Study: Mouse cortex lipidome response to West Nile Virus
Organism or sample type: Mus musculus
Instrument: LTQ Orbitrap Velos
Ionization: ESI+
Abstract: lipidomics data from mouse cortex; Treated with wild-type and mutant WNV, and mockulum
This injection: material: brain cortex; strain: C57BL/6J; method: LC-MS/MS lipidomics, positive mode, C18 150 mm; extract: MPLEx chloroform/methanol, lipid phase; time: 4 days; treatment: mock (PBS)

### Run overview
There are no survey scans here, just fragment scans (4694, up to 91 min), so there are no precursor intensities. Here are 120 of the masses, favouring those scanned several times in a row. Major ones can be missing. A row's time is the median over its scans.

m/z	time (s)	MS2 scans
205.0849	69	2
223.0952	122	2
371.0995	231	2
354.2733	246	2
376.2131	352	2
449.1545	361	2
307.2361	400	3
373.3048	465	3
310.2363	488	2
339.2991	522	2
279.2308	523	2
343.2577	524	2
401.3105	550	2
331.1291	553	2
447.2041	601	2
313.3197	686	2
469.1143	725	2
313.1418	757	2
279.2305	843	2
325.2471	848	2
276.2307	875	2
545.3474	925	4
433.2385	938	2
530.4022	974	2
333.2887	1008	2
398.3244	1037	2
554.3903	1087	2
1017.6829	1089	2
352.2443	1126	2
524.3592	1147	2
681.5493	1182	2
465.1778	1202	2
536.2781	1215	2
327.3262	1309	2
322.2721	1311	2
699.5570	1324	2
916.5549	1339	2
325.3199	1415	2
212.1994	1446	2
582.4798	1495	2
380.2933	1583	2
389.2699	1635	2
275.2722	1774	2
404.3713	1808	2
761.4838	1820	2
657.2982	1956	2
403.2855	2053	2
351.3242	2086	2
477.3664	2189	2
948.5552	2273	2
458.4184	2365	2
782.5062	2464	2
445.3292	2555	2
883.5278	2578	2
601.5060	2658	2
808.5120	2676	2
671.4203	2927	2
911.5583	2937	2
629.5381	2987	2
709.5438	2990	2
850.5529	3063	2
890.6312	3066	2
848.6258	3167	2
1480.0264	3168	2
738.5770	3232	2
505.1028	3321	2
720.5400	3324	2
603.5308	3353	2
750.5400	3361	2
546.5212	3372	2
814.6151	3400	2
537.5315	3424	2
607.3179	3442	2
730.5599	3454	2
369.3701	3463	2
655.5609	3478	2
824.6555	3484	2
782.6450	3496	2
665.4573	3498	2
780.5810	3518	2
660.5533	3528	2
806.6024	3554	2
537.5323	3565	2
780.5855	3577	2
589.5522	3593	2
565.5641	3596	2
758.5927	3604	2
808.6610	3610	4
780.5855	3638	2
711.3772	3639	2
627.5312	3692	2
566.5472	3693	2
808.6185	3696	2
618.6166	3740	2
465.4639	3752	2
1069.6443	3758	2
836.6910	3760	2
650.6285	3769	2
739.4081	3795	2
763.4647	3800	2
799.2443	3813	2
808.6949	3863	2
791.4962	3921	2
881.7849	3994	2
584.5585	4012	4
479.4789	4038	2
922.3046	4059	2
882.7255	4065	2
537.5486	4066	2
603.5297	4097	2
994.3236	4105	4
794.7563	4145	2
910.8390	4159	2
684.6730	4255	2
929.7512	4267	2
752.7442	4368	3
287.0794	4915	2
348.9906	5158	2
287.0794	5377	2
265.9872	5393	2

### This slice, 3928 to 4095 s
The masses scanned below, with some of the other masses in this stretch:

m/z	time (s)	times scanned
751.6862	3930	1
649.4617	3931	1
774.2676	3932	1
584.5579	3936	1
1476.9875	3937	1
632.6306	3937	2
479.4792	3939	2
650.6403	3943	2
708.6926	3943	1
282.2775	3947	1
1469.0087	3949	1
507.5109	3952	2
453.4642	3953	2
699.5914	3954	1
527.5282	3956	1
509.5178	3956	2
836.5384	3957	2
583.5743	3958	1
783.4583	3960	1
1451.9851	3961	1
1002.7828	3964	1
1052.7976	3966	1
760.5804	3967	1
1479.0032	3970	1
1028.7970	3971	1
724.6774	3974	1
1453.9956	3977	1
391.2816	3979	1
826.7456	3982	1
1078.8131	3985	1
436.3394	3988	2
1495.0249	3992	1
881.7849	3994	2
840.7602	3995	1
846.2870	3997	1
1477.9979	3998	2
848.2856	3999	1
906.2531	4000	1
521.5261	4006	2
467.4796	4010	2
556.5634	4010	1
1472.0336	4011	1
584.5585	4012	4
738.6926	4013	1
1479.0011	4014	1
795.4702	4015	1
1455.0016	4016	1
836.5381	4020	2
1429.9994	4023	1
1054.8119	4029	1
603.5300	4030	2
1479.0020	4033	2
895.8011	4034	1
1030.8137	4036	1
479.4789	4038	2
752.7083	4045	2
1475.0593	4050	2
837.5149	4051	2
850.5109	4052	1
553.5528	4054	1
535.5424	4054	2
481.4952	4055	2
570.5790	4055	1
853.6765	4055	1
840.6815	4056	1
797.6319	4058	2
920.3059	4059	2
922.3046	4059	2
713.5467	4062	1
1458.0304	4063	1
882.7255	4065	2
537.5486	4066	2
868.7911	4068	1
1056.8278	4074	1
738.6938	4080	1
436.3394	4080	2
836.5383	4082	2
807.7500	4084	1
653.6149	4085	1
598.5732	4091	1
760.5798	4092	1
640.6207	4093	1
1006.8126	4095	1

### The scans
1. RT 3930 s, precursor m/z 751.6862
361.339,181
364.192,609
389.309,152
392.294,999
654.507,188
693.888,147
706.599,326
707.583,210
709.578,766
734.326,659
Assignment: Tentative composition C46H91N2O5+. A better scan would help confirm this.

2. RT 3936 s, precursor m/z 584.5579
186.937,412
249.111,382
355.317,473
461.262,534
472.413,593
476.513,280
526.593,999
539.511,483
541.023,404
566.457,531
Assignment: Ion formula C36H74NO4+; adduct and structure open. A better scan would help confirm this.

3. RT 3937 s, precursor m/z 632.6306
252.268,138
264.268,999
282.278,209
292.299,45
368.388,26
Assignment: Fragments are those of a ceramide. Mass fits Cer 18:1;O2/24:0, C42H83NO3, as [M+H-H2O]+.
Assigned peaks: 292.299 = C20H38N+; 282.278 = C18H36NO+; 264.268 = C18H34N+; 252.268 = C17H34N+

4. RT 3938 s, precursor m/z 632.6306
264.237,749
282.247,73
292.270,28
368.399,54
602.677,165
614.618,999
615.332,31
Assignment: Ion formula C42H82NO2+; adduct and structure open. A better scan would help confirm this.

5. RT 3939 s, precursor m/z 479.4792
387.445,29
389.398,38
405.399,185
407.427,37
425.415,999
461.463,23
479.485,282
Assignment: Tentative composition C32H63O2+. A better scan would help confirm this. Some main peaks are unassigned, so the spectrum may be mixed.

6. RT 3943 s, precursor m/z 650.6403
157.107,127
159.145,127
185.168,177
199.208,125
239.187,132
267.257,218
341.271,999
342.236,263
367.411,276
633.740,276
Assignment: Tentative composition C42H84NO3+. A better scan would help confirm this.

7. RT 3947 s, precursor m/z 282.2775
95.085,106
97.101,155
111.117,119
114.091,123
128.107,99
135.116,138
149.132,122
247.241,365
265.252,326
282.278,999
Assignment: Tentatively the lipid FA 18:1 amide (C18H35NO, [M+H]+).
Assigned peaks: 282.278 = C18H36NO+ precursor; 265.252 = C18H33O+; 247.241 = C18H31+; 149.132 = C11H17+; 135.116 = C10H15+; 128.107 = C7H14NO+; 114.091 = C6H12NO+; 111.117 = C8H15+; 97.101 = C7H13+; 95.085 = C7H11+

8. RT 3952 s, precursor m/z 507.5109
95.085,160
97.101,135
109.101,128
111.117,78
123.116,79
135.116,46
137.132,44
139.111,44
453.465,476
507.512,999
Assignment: Tentative composition C34H67O2+.
Assigned peaks: 507.512 = C34H67O2+ precursor; 453.465 = C30H61O2+; 139.111 = C9H15O+; 137.132 = C10H17+; 135.116 = C10H15+; 123.116 = C9H15+; 111.117 = C8H15+; 109.101 = C8H13+; 97.101 = C7H13+; 95.085 = C7H11+

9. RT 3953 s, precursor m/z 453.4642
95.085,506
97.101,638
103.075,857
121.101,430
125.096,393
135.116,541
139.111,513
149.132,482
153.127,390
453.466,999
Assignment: [M+H]+ of C30H60O2; a weak lead is methyl nonacosanoate, CCCCCCCCCCCCCCCCCCCCCCCCCCCCC(=O)OC or something close to it.
Candidates for C30H60O2 [M+H]+, with the chance of each: methyl nonacosanoate, CCCCCCCCCCCCCCCCCCCCCCCCCCCCC(=O)OC 37%; ethyl octacosanoate, CCCCCCCCCCCCCCCCCCCCCCCCCCCC(=O)OCC 6%; Octyl docosanoate, CCCCCCCCCCCCCCCCCCCCCC(=O)OCCCCCCCC 4%; something else 53%
Assigned peaks: 453.466 = C30H61O2+ precursor; 153.127 = C10H17O+; 149.132 = C11H17+; 139.111 = C9H15O+; 135.116 = C10H15+; 125.096 = C8H13O+; 121.101 = C9H13+; 103.075 = C5H11O2+; 97.101 = C7H13+; 95.085 = C7H11+

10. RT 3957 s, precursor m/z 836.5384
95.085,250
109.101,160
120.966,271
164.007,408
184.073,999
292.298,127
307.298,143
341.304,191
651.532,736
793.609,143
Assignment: Fragments are those of a phosphatidylserine. Mass fits PS 40:6, C46H78NO10P, as [M+H]+.
Assigned peaks: 341.304 = C21H41O3+; 307.298 = C21H39O+; 292.298 = C20H38N+; 109.101 = C8H13+; 95.085 = C7H11+

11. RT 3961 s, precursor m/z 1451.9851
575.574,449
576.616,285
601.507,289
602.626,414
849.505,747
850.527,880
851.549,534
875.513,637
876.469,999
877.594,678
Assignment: Tentative composition C81H145O17P2+. This ion alone may not settle the call. Some main peaks are unassigned, so the spectrum may be mixed.

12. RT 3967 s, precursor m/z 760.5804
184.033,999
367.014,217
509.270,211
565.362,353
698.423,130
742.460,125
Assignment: Tentative composition C42H83NO8P+. A better scan would help confirm this.

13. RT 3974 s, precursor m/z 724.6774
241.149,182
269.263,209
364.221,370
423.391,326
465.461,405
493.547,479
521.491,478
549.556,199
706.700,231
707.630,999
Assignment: Tentative composition C45H90NO5+.

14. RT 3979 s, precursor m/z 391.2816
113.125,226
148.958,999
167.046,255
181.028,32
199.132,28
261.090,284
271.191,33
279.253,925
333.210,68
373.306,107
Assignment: Tentative composition C24H39O4+. A better scan would help confirm this. Some main peaks are unassigned, so the spectrum may be mixed.

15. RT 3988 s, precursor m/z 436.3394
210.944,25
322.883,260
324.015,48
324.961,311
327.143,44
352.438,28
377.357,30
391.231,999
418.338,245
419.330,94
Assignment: Tentative composition C26H46NO4+. Some main peaks are unassigned, so the spectrum may be mixed.

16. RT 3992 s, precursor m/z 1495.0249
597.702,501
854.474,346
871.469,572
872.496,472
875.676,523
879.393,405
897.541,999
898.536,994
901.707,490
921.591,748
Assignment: Tentative composition C81H151NNaO17P2+. This ion alone may not settle the call. Some main peaks are unassigned, so the spectrum may be mixed.

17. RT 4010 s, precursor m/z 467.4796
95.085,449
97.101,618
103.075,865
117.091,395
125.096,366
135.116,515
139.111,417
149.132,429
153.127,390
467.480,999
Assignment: Ion C31H63O2+, likely [M+H]+ of C31H62O2; structure open.
Candidates for C31H62O2 [M+H]+, with the chance of each: Methyl triacontanoate, CCCCCCCCCCCCCCCCCCCCCCCCCCCCCC(=O)OC 12%; something else 88%
Assigned peaks: 467.480 = C31H63O2+ precursor; 153.127 = C10H17O+; 149.132 = C11H17+; 139.111 = C9H15O+; 135.116 = C10H15+; 125.096 = C8H13O+; 117.091 = C6H13O2+; 103.075 = C5H11O2+; 97.101 = C7H13+; 95.085 = C7H11+

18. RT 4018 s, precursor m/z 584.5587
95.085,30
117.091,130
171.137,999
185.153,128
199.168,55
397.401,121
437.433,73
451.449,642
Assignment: Tentative composition C36H74NO4+. A better scan would help confirm this.
Assigned peaks: 451.449 = C30H59O2+; 437.433 = C29H57O2+; 397.401 = C26H53O2+; 199.168 = C12H23O2+; 185.153 = C11H21O2+; 171.137 = C10H19O2+; 117.091 = C6H13O2+

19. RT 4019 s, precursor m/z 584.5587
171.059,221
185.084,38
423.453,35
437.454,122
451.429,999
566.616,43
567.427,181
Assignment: Tentative composition C36H74NO4+. Some main peaks are unassigned, so the spectrum may be mixed.

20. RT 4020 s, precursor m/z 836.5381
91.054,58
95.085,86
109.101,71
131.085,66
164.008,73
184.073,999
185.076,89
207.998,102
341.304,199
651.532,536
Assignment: Level 3: PS 40:6 | C46H78NO10P | [M+H]+.
Assigned peaks: 341.304 = C21H41O3+; 131.085 = C10H11+; 109.101 = C8H13+; 95.085 = C7H11+; 91.054 = C7H7+

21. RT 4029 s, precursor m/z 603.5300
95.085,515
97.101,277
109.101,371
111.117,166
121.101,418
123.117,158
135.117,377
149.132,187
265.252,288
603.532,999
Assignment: Ion formula C39H71O4+; adduct and structure open. Class: Glycerolipids.
Assigned peaks: 603.532 = C39H71O4+ precursor; 265.252 = C18H33O+; 149.132 = C11H17+; 135.117 = C10H15+; 123.117 = C9H15+; 121.101 = C9H13+; 111.117 = C8H15+; 109.101 = C8H13+; 97.101 = C7H13+; 95.085 = C7H11+

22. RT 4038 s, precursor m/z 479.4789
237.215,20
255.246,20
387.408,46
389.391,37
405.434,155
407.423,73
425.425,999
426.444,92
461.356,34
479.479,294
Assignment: Tentative composition C32H63O2+. A better scan would help confirm this. Some main peaks are unassigned, so the spectrum may be mixed.

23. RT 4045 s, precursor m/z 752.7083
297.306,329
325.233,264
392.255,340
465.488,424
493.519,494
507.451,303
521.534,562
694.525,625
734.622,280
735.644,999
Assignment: Tentative composition C47H94NO5+. Some main peaks are unassigned, so the spectrum may be mixed.

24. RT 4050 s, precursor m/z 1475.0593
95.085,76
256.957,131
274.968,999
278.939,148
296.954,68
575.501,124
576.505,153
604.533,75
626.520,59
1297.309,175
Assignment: Tentative composition C81H154NO17P2+. Class: Glycerophospholipids.
Assigned peaks: 296.954 = C7H7O9P2+; 95.085 = C7H11+

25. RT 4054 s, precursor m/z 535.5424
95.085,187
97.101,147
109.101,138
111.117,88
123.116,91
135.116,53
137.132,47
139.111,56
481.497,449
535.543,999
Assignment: Tentative composition C36H71O2+. This ion alone may not settle the call.
Assigned peaks: 535.543 = C36H71O2+ precursor; 481.497 = C32H65O2+; 139.111 = C9H15O+; 137.132 = C10H17+; 135.116 = C10H15+; 123.116 = C9H15+; 111.117 = C8H15+; 109.101 = C8H13+; 97.101 = C7H13+; 95.085 = C7H11+

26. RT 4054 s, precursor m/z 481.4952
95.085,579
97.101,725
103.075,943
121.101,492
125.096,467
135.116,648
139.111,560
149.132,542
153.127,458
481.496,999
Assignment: [M+H]+ of C32H64O2; a weak lead is Methyl hentriacontanoate, CCCCCCCCCCCCCCCCCCCCCCCCCCCCCCC(=O)OC or something close to it. Class: Fatty Acyls.
Candidates for C32H64O2 [M+H]+, with the chance of each: Methyl hentriacontanoate, CCCCCCCCCCCCCCCCCCCCCCCCCCCCCCC(=O)OC 21%; ethyl triacontanoate, CCCCCCCCCCCCCCCCCCCCCCCCCCCCCC(=O)OCC 5%; hexyl hexacosanoate, CCCCCCCCCCCCCCCCCCCCCCCCCC(=O)OCCCCCC 4%; something else 70%
Assigned peaks: 481.496 = C32H65O2+ precursor; 153.127 = C10H17O+; 149.132 = C11H17+; 139.111 = C9H15O+; 135.116 = C10H15+; 125.096 = C8H13O+; 121.101 = C9H13+; 103.075 = C5H11O2+; 97.101 = C7H13+; 95.085 = C7H11+

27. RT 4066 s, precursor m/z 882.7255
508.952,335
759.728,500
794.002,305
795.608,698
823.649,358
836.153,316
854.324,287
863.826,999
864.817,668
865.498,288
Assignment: Tentative composition C59H96NO4+. A better scan would help confirm this.

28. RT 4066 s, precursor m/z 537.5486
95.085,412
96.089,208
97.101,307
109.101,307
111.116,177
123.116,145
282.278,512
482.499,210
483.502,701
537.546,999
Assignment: By mass alone: 123.116 C9H15+, 111.116 C8H15+, 109.101 C8H13+, 97.101 C7H13+, 95.085 C7H11+.

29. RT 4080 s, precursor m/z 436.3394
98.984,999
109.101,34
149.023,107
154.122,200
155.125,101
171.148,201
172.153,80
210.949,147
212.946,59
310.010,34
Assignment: Tentative composition C26H46NO4+. A better scan would help confirm this. Some main peaks are unassigned, so the spectrum may be mixed.

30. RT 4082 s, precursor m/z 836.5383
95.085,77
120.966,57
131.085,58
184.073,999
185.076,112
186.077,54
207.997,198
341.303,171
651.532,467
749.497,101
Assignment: phosphatidylserine; PS 40:6; C46H78NO10P; [M+H]+. Sum composition; the individual chains are not resolved.
Assigned peaks: 341.303 = C21H41O3+; 131.085 = C10H11+; 95.085 = C7H11+

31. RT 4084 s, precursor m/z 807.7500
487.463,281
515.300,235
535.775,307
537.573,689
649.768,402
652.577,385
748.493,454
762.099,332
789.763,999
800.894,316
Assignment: Tentative composition C50H99N2O5+.

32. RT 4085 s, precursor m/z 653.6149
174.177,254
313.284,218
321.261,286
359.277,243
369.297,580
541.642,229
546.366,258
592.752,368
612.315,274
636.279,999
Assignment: Tentative composition C40H81N2O4+. This ion alone may not settle the call.

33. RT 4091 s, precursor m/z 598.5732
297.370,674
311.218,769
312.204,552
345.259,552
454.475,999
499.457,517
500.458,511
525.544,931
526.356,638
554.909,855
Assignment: Tentative composition C37H76NO4+. A better scan would help confirm this.

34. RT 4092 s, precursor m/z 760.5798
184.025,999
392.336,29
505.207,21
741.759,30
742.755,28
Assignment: Tentative composition C42H83NO8P+. A better scan would help confirm this.

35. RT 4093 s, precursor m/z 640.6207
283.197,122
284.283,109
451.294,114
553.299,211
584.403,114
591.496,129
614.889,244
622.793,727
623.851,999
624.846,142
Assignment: Tentative composition C40H82NO4+. A better scan would help confirm this. Some main peaks are unassigned, so the spectrum may be mixed.

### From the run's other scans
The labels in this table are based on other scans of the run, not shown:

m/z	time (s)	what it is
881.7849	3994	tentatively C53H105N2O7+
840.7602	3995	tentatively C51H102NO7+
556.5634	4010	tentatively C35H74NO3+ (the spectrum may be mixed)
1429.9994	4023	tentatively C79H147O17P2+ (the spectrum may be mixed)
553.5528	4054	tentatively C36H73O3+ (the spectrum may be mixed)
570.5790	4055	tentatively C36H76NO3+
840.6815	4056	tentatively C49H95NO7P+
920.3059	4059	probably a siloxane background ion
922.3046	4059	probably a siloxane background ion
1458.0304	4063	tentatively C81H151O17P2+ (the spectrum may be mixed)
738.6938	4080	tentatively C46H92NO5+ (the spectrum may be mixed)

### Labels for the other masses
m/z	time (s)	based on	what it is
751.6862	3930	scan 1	tentatively C46H91N2O5+
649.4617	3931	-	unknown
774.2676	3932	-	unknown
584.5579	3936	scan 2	probably C36H74NO4+
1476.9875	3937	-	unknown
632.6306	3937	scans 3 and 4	Cer 18:1;O2/24:0, C42H83NO3 [M+H-H2O]+
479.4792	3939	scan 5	tentatively C32H63O2+ (the spectrum may be mixed)
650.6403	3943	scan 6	tentatively C42H84NO3+
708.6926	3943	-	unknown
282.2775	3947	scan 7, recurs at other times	tentatively FA 18:1 amide, C18H35NO [M+H]+, usually a lab contaminant (perhaps background, or a peak's tail)
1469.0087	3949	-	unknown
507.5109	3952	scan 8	tentatively C34H67O2+
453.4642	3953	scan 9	tentatively methyl nonacosanoate or an isomer, C30H60O2 [M+H]+
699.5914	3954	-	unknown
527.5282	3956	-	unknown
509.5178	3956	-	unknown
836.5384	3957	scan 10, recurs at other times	PS 40:6, C46H78NO10P [M+H]+ (perhaps background, or a peak's tail)
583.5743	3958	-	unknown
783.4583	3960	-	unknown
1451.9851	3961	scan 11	tentatively C81H145O17P2+ (the spectrum may be mixed)
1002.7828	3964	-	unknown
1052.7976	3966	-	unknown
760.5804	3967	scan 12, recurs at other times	tentatively C42H83NO8P+ (perhaps background, or a peak's tail)
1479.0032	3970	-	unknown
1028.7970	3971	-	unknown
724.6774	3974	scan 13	tentatively C45H90NO5+
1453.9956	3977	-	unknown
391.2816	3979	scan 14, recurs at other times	tentatively C24H39O4+ (the spectrum may be mixed) (perhaps background, or a peak's tail)
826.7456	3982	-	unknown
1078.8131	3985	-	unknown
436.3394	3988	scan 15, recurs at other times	tentatively C26H46NO4+ (the spectrum may be mixed) (perhaps background, or a peak's tail)
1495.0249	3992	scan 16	tentatively C81H151NNaO17P2+ (the spectrum may be mixed)
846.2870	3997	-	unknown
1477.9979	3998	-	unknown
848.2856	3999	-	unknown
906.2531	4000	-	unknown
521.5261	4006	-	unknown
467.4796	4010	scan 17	probably C31H62O2 [M+H]+
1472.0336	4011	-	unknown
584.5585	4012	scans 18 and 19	tentatively C36H74NO4+
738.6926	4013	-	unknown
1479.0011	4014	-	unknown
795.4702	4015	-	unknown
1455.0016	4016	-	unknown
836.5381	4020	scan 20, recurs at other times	PS 40:6, C46H78NO10P [M+H]+ (perhaps background, or a peak's tail)
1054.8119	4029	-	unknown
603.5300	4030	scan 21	C39H71O4+
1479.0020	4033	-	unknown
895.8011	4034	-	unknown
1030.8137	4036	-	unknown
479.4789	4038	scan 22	tentatively C32H63O2+ (the spectrum may be mixed)
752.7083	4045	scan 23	tentatively C47H94NO5+ (the spectrum may be mixed)
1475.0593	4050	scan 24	tentatively C81H154NO17P2+
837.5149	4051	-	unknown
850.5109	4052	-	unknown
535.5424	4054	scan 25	tentatively C36H71O2+
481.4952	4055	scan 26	tentatively Methyl hentriacontanoate or an isomer, C32H64O2 [M+H]+
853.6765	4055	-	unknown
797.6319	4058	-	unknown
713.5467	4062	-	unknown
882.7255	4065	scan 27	tentatively C59H96NO4+
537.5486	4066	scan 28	unknown
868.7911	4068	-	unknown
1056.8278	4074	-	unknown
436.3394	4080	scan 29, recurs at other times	tentatively C26H46NO4+ (the spectrum may be mixed) (perhaps background, or a peak's tail)
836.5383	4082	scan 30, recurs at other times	PS 40:6, C46H78NO10P [M+H]+ (perhaps background, or a peak's tail)
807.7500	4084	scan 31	tentatively C50H99N2O5+
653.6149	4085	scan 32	tentatively C40H81N2O4+
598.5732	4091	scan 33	tentatively C37H76NO4+
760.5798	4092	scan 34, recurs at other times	tentatively C42H83NO8P+ (perhaps background, or a peak's tail)
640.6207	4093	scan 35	tentatively C40H82NO4+ (the spectrum may be mixed)
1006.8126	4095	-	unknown